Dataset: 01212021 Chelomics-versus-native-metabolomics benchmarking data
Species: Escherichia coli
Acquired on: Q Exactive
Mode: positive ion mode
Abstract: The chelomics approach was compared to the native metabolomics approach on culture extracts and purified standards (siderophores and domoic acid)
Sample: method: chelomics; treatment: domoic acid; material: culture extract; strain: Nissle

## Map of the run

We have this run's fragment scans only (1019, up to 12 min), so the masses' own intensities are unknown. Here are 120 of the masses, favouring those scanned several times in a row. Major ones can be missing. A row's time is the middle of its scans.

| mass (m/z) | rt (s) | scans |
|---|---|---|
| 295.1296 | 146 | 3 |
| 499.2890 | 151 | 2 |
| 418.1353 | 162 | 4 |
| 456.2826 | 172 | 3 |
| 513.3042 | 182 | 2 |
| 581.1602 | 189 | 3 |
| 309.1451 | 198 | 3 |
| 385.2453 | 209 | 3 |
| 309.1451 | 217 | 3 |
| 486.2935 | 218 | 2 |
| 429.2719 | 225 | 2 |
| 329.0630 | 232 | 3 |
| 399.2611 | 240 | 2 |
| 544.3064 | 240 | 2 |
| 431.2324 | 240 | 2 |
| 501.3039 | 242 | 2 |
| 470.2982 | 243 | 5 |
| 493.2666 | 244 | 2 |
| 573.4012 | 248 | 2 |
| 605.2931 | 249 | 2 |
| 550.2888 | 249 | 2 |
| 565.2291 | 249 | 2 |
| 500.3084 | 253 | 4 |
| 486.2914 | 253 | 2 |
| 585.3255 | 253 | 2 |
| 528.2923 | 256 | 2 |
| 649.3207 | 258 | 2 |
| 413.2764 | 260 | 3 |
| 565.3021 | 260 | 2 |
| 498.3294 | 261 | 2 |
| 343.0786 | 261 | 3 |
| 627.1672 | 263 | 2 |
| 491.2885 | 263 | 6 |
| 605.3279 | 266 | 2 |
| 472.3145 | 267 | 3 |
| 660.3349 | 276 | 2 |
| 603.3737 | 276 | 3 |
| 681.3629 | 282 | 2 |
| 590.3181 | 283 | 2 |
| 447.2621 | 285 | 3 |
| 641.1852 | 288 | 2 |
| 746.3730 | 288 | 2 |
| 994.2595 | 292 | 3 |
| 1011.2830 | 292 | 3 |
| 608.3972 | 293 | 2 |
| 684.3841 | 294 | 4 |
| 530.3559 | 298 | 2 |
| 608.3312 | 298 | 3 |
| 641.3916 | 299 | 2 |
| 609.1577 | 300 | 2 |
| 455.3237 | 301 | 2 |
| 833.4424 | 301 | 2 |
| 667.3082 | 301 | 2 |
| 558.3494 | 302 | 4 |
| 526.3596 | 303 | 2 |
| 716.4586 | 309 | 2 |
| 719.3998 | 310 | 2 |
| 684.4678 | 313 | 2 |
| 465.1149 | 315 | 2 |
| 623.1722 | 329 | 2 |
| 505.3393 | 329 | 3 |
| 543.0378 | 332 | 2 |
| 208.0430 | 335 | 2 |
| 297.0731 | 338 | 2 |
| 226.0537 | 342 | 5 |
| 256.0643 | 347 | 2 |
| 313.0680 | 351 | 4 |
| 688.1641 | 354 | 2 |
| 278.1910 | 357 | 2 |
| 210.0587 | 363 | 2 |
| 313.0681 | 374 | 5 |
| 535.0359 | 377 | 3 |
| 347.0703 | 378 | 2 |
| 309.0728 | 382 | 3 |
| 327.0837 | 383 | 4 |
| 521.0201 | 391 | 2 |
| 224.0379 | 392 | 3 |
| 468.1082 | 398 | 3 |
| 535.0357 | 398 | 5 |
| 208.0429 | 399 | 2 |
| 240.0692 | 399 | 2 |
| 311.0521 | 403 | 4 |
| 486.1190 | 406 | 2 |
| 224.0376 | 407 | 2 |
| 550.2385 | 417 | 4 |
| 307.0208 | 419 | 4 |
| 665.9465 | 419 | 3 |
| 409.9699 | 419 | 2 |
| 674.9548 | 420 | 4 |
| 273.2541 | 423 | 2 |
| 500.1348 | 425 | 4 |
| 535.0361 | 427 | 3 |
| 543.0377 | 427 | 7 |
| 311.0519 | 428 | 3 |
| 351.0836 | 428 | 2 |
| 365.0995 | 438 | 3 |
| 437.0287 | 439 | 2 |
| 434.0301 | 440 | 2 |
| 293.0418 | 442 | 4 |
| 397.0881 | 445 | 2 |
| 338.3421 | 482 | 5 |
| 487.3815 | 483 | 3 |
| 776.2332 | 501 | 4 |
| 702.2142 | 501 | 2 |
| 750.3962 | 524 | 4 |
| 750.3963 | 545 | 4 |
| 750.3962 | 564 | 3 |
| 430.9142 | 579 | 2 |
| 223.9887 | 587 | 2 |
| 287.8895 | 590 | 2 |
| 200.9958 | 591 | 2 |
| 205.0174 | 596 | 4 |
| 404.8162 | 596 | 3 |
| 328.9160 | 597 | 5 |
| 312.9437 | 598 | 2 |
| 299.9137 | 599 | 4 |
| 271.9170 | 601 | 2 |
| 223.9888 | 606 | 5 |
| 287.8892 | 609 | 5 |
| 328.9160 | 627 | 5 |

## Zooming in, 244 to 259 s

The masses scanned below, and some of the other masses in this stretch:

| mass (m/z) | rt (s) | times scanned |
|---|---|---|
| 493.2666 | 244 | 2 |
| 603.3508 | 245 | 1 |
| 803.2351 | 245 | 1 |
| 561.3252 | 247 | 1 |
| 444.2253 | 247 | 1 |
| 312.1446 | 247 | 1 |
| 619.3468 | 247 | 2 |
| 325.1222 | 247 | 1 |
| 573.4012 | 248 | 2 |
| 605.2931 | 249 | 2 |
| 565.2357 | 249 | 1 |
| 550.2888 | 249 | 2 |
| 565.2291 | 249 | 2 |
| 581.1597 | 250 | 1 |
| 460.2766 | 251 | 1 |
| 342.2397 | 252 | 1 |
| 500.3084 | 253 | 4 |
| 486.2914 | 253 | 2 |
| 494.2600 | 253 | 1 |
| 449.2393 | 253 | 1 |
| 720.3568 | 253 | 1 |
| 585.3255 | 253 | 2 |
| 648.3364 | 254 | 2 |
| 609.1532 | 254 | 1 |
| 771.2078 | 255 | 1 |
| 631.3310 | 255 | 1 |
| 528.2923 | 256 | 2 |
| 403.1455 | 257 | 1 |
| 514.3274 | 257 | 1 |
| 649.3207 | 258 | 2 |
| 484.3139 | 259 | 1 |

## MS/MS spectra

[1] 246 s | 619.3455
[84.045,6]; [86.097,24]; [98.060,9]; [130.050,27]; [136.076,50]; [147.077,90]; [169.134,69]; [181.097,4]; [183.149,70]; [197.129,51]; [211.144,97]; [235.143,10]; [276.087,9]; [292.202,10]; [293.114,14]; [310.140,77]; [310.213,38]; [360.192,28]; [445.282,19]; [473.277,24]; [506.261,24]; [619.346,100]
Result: Ion C30H47N6O8+, likely [M+H]+ of C30H46N6O8; structure open.
Assigned peaks: 84.045 = C4H6NO+; 86.097 = C5H12N+; 98.060 = C5H8NO+; 130.050 = C5H8NO3+; 136.076 = C8H10NO+; 147.077 = C5H11N2O3+; 169.134 = C9H17N2O+; 183.149 = C10H19N2O+; 197.129 = C10H17N2O2+; 211.144 = C11H19N2O2+; 276.087 = C14H14NO5+; 292.202 = C16H26N3O2+; 310.140 = C14H20N3O5+; 310.213 = C16H28N3O3+; 360.192 = C19H26N3O4+; 473.277 = C25H37N4O5+; 506.261 = C24H36N5O7+; 619.346 = precursor

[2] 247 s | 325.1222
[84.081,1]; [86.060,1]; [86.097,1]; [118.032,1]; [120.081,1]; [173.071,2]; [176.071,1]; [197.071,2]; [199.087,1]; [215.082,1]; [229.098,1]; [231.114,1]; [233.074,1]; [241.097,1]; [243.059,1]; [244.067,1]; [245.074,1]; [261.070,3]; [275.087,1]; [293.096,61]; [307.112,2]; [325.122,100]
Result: Ion C15H21N2O4S+, likely [M+H]+ of C15H20N2O4S; structure open.
Assigned peaks: 261.070 = C13H13N2O2S+; 293.096 = C14H17N2O3S+ loss of CH4O; 325.122 = precursor

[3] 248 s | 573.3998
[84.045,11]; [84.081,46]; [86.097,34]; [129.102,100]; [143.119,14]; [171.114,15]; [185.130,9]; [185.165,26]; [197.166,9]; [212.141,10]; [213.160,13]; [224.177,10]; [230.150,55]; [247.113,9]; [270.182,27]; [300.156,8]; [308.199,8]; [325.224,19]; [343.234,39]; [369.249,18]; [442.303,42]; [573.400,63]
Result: Ion C27H53N6O7+, likely [M+H]+ of C27H52N6O7; structure open.
Assigned peaks: 84.045 = C4H6NO+; 84.081 = C5H10N+; 86.097 = C5H12N+; 129.102 = C6H13N2O+; 143.119 = C7H15N2O+; 171.114 = C8H15N2O2+; 185.130 = C9H17N2O2+; 185.165 = C10H21N2O+; 197.166 = C11H21N2O+; 213.160 = C11H21N2O2+; 224.177 = C12H22N3O+; 230.150 = C10H20N3O3+; 247.113 = C18H15O+; 270.182 = C13H24N3O3+; 300.156 = C13H22N3O5+; 343.234 = C16H31N4O4+; 369.249 = C18H33N4O4+; 442.303 = C21H40N5O5+; 573.400 = precursor

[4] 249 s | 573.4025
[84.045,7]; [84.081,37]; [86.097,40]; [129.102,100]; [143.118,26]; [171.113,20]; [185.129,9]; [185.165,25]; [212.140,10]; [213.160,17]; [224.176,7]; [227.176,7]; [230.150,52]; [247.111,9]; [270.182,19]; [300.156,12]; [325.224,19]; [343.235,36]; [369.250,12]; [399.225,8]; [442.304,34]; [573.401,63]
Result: Candidate ion formulas, none certain: C32H53N4O5+ 0.23. Fragments with one fitting formula: 171.113 C8H15N2O2+, 143.118 C7H15N2O+, 129.102 C6H13N2O+, 86.097 C5H12N+, 84.081 C5H10N+, 84.045 C4H6NO+. Commonly read as 86.097 (leucine or isoleucine immonium), 84.081 (lysine or pipecolate immonium), though other structures fit.

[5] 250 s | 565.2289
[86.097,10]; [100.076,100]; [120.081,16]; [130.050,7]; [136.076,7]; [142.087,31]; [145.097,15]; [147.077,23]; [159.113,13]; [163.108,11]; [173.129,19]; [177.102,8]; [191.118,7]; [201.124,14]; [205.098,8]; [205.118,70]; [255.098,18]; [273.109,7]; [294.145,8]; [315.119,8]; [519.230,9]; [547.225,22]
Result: Fragments with one fitting formula: 173.129 C8H17N2O2+, 163.108 C6H15N2O3+, 159.113 C7H15N2O2+, 147.077 C5H11N2O3+, 145.097 C6H13N2O2+, 142.087 C7H12NO2+, 136.076 C8H10NO+, 130.050 C5H8NO3+, 120.081 C8H10N+, 100.076 C5H10NO+, 86.097 C5H12N+. Commonly read as 120.081 (phenylalanine immonium), though other structures fit.

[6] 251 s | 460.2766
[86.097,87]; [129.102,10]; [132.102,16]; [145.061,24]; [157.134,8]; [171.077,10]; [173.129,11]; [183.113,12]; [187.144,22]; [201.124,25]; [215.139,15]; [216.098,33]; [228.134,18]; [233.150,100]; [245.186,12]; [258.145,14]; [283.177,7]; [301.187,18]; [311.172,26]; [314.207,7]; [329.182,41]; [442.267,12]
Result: Ion C20H38N5O7+, likely [M+H]+ of C20H37N5O7; structure open.
Assigned peaks: 86.097 = C5H12N+; 129.102 = C6H13N2O+; 132.102 = C6H14NO2+; 145.061 = C5H9N2O3+; 157.134 = C8H17N2O+; 171.077 = C7H11N2O3+; 173.129 = C8H17N2O2+; 183.113 = C9H15N2O2+; 187.144 = C9H19N2O2+; 201.124 = C9H17N2O3+; 215.139 = C10H19N2O3+; 216.098 = C8H14N3O4+; 228.134 = C10H18N3O3+; 233.150 = C10H21N2O4+; 245.186 = C12H25N2O3+; 258.145 = C11H20N3O4+; 283.177 = C13H23N4O3+; 301.187 = C13H25N4O4+; 311.172 = C14H23N4O4+; 314.207 = C15H28N3O4+; 329.182 = C14H25N4O5+; 442.267 = C20H36N5O6+ loss of H2O

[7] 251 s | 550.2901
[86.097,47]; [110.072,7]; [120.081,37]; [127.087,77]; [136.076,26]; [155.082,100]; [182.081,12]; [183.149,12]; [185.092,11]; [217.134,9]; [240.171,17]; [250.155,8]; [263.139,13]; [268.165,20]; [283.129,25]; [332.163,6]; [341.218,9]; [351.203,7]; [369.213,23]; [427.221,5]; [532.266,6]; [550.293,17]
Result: Ion C26H40N5O8+, likely [M+H]+ of C26H39N5O8; structure open.
Assigned peaks: 86.097 = C5H12N+; 110.072 = C5H8N3+; 120.081 = C8H10N+; 127.087 = C6H11N2O+; 136.076 = C8H10NO+; 155.082 = C7H11N2O2+; 182.081 = C9H12NO3+; 183.149 = C10H19N2O+; 185.092 = C8H13N2O3+; 217.134 = C13H17N2O+; 240.171 = C12H22N3O2+; 250.155 = C13H20N3O2+; 263.139 = C14H19N2O3+; 268.165 = C13H22N3O3+; 283.129 = C13H19N2O5+; 369.213 = C17H29N4O5+; 550.293 = precursor

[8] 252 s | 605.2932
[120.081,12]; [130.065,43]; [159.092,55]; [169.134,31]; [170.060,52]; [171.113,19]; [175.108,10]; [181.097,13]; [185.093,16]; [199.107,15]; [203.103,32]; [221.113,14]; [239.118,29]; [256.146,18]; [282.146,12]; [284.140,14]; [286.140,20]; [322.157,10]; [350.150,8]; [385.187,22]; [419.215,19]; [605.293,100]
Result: Ion C28H41N6O9+, likely [M+H]+ of C28H40N6O9; structure open.
Structure candidates for C28H40N6O9 [M+H]+, most likely first: CC(O)C(NC(=O)C(NC(=O)C(NC(=O)C1CCCN1C(=O)C(N)Cc1c[nH]c2ccccc12)C(C)O)C(C)O)C(=O)O (in silico) (0.21); not listed (0.79)
Assigned peaks: 120.081 = C8H10N+; 130.065 = C9H8N+; 159.092 = C10H11N2+; 169.134 = C9H17N2O+; 170.060 = C11H8NO+; 171.113 = C8H15N2O2+; 175.108 = C7H15N2O3+; 181.097 = C9H13N2O2+; 185.093 = C8H13N2O3+; 199.107 = C9H15N2O3+; 203.103 = C8H15N2O4+; 221.113 = C8H17N2O5+; 239.118 = C15H15N2O+; 256.146 = C17H20O2+•; 282.146 = C13H20N3O4+; 284.140 = C16H18N3O2+; 286.140 = C12H20N3O5+; 322.157 = C21H22O3+•; 350.150 = C20H20N3O3+; 419.215 = C17H31N4O8+; 605.293 = precursor

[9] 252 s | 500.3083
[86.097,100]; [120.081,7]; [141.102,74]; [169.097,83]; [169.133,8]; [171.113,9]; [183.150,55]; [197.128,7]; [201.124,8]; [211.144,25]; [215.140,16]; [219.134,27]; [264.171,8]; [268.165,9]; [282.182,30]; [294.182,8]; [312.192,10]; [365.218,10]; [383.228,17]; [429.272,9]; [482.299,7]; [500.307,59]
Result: Ion C23H42N5O7+, likely [M+H]+ of C23H41N5O7; structure open.
Assigned peaks: 86.097 = C5H12N+; 120.081 = C8H10N+; 141.102 = C7H13N2O+; 169.097 = C8H13N2O2+; 169.133 = C9H17N2O+; 171.113 = C8H15N2O2+; 183.150 = C10H19N2O+; 197.128 = C10H17N2O2+; 201.124 = C9H17N2O3+; 211.144 = C11H19N2O2+; 215.140 = C10H19N2O3+; 219.134 = C9H19N2O4+; 264.171 = C14H22N3O2+; 268.165 = C13H22N3O3+; 282.182 = C14H24N3O3+; 294.182 = C15H24N3O3+; 312.192 = C15H26N3O4+; 365.218 = C18H29N4O4+; 429.272 = C20H37N4O6+ loss of C3H5NO; 482.299 = C23H40N5O6+ loss of H2O; 500.307 = precursor

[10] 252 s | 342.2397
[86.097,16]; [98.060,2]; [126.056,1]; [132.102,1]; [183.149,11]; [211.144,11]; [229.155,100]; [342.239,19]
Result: [M+H]+ of diprotin A (C17H31N3O4); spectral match. CCC(C)C(N)C(=O)N1CCCC1C(=O)NC(C(=O)O)C(C)CC No standard was run, so an isomer is possible.
Assigned peaks: 86.097 = C5H12N+; 98.060 = C5H8NO+; 126.056 = C6H8NO2+; 132.102 = C6H14NO2+; 183.149 = C10H19N2O+; 211.144 = C11H19N2O2+; 229.155 = C11H21N2O3+; 342.239 = precursor

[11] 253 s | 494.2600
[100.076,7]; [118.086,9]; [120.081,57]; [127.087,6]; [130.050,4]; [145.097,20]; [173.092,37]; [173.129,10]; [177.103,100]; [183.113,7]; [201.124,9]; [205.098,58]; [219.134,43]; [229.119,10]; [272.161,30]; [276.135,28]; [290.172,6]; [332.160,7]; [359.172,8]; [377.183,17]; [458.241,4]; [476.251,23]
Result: Ion C23H36N5O7+, likely [M+H]+ of C23H35N5O7; structure open.
Structure candidates for C23H35N5O7 [M+H]+, most likely first: CC(NC(=O)C(Cc1ccccc1)NC(=O)CN)C(=O)NC(C(=O)NC(C(=O)O)C(C)C)C(C)O (in silico) (0.15); not listed (0.85)
Assigned peaks: 100.076 = C5H10NO+; 118.086 = C5H12NO2+; 120.081 = C8H10N+; 127.087 = C6H11N2O+; 130.050 = C5H8NO3+; 145.097 = C6H13N2O2+; 173.092 = C7H13N2O3+; 173.129 = C8H17N2O2+; 177.103 = C10H13N2O+; 183.113 = C9H15N2O2+; 201.124 = C9H17N2O3+; 205.098 = C11H13N2O2+; 219.134 = C9H19N2O4+; 229.119 = C10H17N2O4+; 272.161 = C12H22N3O4+; 276.135 = C14H18N3O3+; 290.172 = C12H24N3O5+; 332.160 = C17H22N3O4+; 359.172 = C18H23N4O4+; 377.183 = C18H25N4O5+; 458.241 = C23H32N5O5+ loss of 2 H2O; 476.251 = C23H34N5O6+ loss of H2O

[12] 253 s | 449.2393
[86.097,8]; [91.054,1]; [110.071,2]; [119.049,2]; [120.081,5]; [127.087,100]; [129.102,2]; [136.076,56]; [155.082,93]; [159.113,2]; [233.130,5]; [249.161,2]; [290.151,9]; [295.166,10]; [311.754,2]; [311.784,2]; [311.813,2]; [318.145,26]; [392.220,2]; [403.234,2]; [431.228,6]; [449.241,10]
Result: Ion C22H33N4O6+, likely [M+H]+ of C22H32N4O6; structure open.
Structure candidates for C22H32N4O6 [M+H]+, most likely first: CCC(C)C(NC(=O)C(Cc1ccc(O)cc1)NC(=O)C1CCCN1C(=O)CN)C(=O)O (in silico) (0.09); CC(C)CC(NC(=O)C(Cc1ccc(O)cc1)NC(=O)C1CCCN1C(=O)CN)C(=O)O (in silico) (0.06); not listed (0.85)
Assigned peaks: 86.097 = C5H12N+; 120.081 = C8H10N+; 127.087 = C6H11N2O+; 136.076 = C8H10NO+; 155.082 = C7H11N2O2+; 233.130 = C13H17N2O2+; 290.151 = C15H20N3O3+; 295.166 = C15H23N2O4+; 318.145 = C16H20N3O4+; 431.228 = C22H31N4O5+ loss of H2O; 449.241 = precursor

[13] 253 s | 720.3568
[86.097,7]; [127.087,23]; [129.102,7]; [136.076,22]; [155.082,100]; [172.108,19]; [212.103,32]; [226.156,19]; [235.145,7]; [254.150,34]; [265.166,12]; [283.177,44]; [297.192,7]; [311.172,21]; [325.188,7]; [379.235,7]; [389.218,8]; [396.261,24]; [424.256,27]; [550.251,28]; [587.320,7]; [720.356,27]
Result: Ion C33H50N7O11+, likely [M+H]+ of C33H49N7O11; structure open.
Assigned peaks: 86.097 = C5H12N+; 127.087 = C6H11N2O+; 129.102 = C6H13N2O+; 136.076 = C8H10NO+; 155.082 = C7H11N2O2+; 172.108 = C7H14N3O2+; 212.103 = C9H14N3O3+; 226.156 = C11H20N3O2+; 235.145 = C13H19N2O2+; 254.150 = C12H20N3O3+; 265.166 = C13H21N4O2+; 283.177 = C13H23N4O3+; 311.172 = C14H23N4O4+; 325.188 = C15H25N4O4+; 379.235 = C19H31N4O4+; 550.251 = C25H36N5O9+; 720.356 = precursor

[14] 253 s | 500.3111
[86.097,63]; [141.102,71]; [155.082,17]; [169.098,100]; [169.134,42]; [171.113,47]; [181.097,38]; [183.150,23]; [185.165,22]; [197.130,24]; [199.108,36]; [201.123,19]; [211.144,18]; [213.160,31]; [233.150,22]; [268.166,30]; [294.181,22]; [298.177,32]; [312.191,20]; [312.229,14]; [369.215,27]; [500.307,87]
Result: Ion C23H42N5O7+, likely [M+H]+ of C23H41N5O7; structure open.
Assigned peaks: 86.097 = C5H12N+; 141.102 = C7H13N2O+; 155.082 = C7H11N2O2+; 169.098 = C8H13N2O2+; 169.134 = C9H17N2O+; 171.113 = C8H15N2O2+; 181.097 = C9H13N2O2+; 183.150 = C10H19N2O+; 185.165 = C10H21N2O+; 197.130 = C10H17N2O2+; 199.108 = C9H15N2O3+; 201.123 = C9H17N2O3+; 211.144 = C11H19N2O2+; 213.160 = C11H21N2O2+; 233.150 = C10H21N2O4+; 268.166 = C13H22N3O3+; 294.181 = C15H24N3O3+; 298.177 = C14H24N3O4+; 312.191 = C15H26N3O4+; 312.229 = C16H30N3O3+; 500.307 = precursor

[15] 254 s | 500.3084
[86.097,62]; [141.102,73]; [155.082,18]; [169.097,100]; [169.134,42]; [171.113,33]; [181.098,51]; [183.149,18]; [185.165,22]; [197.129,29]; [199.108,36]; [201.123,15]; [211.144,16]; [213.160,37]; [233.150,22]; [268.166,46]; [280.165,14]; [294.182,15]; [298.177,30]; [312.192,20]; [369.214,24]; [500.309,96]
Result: Ion C23H42N5O7+, likely [M+H]+ of C23H41N5O7; structure open.
Assigned peaks: 86.097 = C5H12N+; 141.102 = C7H13N2O+; 155.082 = C7H11N2O2+; 169.097 = C8H13N2O2+; 169.134 = C9H17N2O+; 171.113 = C8H15N2O2+; 181.098 = C9H13N2O2+; 183.149 = C10H19N2O+; 185.165 = C10H21N2O+; 197.129 = C10H17N2O2+; 199.108 = C9H15N2O3+; 201.123 = C9H17N2O3+; 211.144 = C11H19N2O2+; 213.160 = C11H21N2O2+; 233.150 = C10H21N2O4+; 268.166 = C13H22N3O3+; 280.165 = C14H22N3O3+; 294.182 = C15H24N3O3+; 298.177 = C14H24N3O4+; 312.192 = C15H26N3O4+; 369.214 = C17H29N4O5+; 500.309 = precursor

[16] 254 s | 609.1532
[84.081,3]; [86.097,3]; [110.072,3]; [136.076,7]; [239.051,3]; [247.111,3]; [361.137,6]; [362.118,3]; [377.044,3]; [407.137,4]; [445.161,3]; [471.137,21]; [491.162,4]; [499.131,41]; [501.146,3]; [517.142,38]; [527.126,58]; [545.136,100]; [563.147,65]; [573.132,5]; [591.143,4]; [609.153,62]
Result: Mass differences fit CH2O2 to 563.147, CH2O2 + H2O to 545.136. Fragments with one fitting formula: 136.076 C8H10NO+.

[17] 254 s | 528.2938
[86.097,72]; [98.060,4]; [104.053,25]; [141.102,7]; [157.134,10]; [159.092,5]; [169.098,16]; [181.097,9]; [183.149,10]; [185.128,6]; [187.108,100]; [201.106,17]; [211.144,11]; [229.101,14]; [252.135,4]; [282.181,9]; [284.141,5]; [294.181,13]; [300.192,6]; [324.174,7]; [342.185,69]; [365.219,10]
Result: Fragments with one fitting formula: 169.098 C8H13N2O2+, 159.092 C10H11N2+, 157.134 C8H17N2O+, 141.102 C7H13N2O+, 86.097 C5H12N+. Commonly read as 86.097 (leucine or isoleucine immonium), though other structures fit.

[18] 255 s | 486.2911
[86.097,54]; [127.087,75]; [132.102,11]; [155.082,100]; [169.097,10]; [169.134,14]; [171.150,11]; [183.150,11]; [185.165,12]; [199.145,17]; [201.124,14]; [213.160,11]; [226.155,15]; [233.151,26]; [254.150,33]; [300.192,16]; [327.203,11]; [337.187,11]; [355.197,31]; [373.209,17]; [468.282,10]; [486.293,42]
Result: Ion C22H40N5O7+, likely [M+H]+ of C22H39N5O7; structure open. This scan alone may not settle the call.
Assigned peaks: 86.097 = C5H12N+; 127.087 = C6H11N2O+; 132.102 = C6H14NO2+; 155.082 = C7H11N2O2+; 169.097 = C8H13N2O2+; 169.134 = C9H17N2O+; 171.150 = C9H19N2O+; 183.150 = C10H19N2O+; 185.165 = C10H21N2O+; 199.145 = C10H19N2O2+; 201.124 = C9H17N2O3+; 213.160 = C11H21N2O2+; 226.155 = C11H20N3O2+; 233.151 = C10H21N2O4+; 254.150 = C12H20N3O3+; 300.192 = C14H26N3O4+; 327.203 = C15H27N4O4+; 337.187 = C16H25N4O4+; 355.197 = C16H27N4O5+; 373.209 = C16H29N4O6+; 468.282 = C22H38N5O6+ loss of H2O; 486.293 = precursor

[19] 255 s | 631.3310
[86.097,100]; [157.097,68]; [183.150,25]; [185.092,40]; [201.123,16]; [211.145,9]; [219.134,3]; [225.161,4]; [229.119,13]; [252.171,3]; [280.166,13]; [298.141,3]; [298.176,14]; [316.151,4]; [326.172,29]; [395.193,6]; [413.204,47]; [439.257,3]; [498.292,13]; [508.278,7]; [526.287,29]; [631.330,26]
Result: Ion C27H47N6O11+, likely [M+H]+ of C27H46N6O11; structure open.
Assigned peaks: 86.097 = C5H12N+; 157.097 = C7H13N2O2+; 183.150 = C10H19N2O+; 185.092 = C8H13N2O3+; 201.123 = C9H17N2O3+; 211.145 = C11H19N2O2+; 229.119 = C10H17N2O4+; 280.166 = C14H22N3O3+; 326.172 = C15H24N3O5+; 508.278 = C24H38N5O7+; 526.287 = C24H40N5O8+; 631.330 = precursor

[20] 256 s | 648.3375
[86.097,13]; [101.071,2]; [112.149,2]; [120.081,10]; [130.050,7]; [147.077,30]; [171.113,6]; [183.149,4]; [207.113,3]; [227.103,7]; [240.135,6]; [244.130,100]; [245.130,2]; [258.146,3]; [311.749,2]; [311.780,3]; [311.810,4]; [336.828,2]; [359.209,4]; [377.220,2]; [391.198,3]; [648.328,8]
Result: Ion C30H46N7O9+, likely [M+H]+ of C30H45N7O9; structure open. Likely class: Polypeptides.
Structure candidates for C30H45N7O9 [M+H]+, most likely first: CC(C)CC(N)C(=O)NCC(=O)NC(CO)C(=O)NC(Cc1ccccc1)C(=O)N1CCCC1C(=O)NC(CCC(N)=O)C(=O)O (in silico) (0.15); not listed (0.85)
Assigned peaks: 86.097 = C5H12N+; 120.081 = C8H10N+; 130.050 = C5H8NO3+; 147.077 = C5H11N2O3+; 171.113 = C8H15N2O2+; 183.149 = C10H19N2O+; 227.103 = C10H15N2O4+; 240.135 = C11H18N3O3+; 244.130 = C10H18N3O4+

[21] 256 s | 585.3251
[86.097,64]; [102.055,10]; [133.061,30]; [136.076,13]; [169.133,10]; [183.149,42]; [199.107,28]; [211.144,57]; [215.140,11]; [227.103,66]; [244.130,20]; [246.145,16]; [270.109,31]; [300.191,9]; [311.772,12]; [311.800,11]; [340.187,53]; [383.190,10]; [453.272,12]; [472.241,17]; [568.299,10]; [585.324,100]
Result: Ion C26H45N6O9+, likely [M+H]+ of C26H44N6O9; structure open.
Assigned peaks: 86.097 = C5H12N+; 102.055 = C4H8NO2+; 133.061 = C4H9N2O3+; 136.076 = C8H10NO+; 169.133 = C9H17N2O+; 183.149 = C10H19N2O+; 199.107 = C9H15N2O3+; 211.144 = C11H19N2O2+; 215.140 = C10H19N2O3+; 227.103 = C10H15N2O4+; 244.130 = C10H18N3O4+; 246.145 = C10H20N3O4+; 270.109 = C11H16N3O5+; 340.187 = C16H26N3O5+; 383.190 = C12H27N6O8+; 453.272 = C22H37N4O6+; 472.241 = C20H34N5O8+; 568.299 = C26H42N5O9+ loss of NH3; 585.324 = precursor

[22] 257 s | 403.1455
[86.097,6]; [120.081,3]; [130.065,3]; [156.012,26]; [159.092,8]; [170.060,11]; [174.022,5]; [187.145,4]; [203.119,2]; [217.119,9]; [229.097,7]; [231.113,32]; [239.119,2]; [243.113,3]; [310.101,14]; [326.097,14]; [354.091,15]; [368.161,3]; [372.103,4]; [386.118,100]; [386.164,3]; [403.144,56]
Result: Candidate ion formulas, none certain: C19H23N4O4S+ 0.31. Mass differences fit NH3 to 386.118. Fragments with one fitting formula: 159.092 C10H11N2+, 86.097 C5H12N+.

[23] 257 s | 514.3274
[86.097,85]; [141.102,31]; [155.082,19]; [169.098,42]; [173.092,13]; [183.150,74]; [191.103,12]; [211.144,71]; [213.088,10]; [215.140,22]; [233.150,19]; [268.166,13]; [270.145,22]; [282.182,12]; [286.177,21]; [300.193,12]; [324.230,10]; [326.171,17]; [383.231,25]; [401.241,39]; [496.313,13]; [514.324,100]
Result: Ion C24H44N5O7+, likely [M+H]+ of C24H43N5O7; structure open. Likely class: Polypeptides.
Assigned peaks: 86.097 = C5H12N+; 141.102 = C7H13N2O+; 155.082 = C7H11N2O2+; 169.098 = C8H13N2O2+; 173.092 = C7H13N2O3+; 183.150 = C10H19N2O+; 191.103 = C7H15N2O4+; 211.144 = C11H19N2O2+; 213.088 = C9H13N2O4+; 215.140 = C10H19N2O3+; 233.150 = C10H21N2O4+; 268.166 = C13H22N3O3+; 270.145 = C12H20N3O4+; 282.182 = C14H24N3O3+; 286.177 = C13H24N3O4+; 300.193 = C14H26N3O4+; 326.171 = C15H24N3O5+; 496.313 = C24H42N5O6+ loss of H2O; 514.324 = precursor

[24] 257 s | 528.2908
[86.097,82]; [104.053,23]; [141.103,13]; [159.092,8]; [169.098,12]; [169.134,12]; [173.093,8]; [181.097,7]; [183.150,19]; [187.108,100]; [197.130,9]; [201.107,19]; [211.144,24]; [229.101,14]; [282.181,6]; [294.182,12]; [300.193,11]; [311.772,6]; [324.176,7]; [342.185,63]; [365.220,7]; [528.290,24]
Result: Fragments with one fitting formula: 173.093 C7H13N2O3+, 169.134 C9H17N2O+, 159.092 C10H11N2+, 141.103 C7H13N2O+, 86.097 C5H12N+. Commonly read as 86.097 (leucine or isoleucine immonium), though other structures fit.

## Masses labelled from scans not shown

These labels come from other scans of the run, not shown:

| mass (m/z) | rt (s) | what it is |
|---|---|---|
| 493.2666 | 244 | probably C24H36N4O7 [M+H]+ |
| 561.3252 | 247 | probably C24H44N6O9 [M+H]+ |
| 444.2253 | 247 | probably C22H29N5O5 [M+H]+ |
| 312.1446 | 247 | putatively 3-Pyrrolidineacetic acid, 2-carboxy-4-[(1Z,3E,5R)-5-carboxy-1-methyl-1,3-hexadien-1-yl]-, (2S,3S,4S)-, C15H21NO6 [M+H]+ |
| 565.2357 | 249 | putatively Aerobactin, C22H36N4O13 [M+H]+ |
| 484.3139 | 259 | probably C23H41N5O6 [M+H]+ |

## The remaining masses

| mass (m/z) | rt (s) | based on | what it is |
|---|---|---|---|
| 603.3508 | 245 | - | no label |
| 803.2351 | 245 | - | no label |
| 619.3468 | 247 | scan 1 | probably C30H46N6O8 [M+H]+ |
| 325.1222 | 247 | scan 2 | probably C15H20N2O4S [M+H]+ |
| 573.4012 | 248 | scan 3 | probably C27H52N6O7 [M+H]+ |
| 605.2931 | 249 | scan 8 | probably C28H40N6O9 [M+H]+ |
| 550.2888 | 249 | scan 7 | probably C26H39N5O8 [M+H]+ |
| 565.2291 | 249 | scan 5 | no label |
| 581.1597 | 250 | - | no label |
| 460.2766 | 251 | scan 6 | probably C20H37N5O7 [M+H]+ |
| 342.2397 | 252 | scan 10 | putatively diprotin A or an isomer, C17H31N3O4 [M+H]+ |
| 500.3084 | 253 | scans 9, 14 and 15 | probably C23H41N5O7 [M+H]+ |
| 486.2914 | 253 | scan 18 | probably C22H39N5O7 [M+H]+ |
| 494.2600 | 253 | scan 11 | probably C23H35N5O7 [M+H]+ |
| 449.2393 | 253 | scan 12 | probably C22H32N4O6 [M+H]+ |
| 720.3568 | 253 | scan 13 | probably C33H49N7O11 [M+H]+ |
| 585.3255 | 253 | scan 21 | probably C26H44N6O9 [M+H]+ |
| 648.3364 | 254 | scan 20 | probably C30H45N7O9 [M+H]+ |
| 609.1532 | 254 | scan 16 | no label |
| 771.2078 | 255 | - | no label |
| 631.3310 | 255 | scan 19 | probably C27H46N6O11 [M+H]+ |
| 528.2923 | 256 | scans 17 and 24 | no label |
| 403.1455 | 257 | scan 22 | no label |
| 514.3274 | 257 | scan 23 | probably C24H43N5O7 [M+H]+ |
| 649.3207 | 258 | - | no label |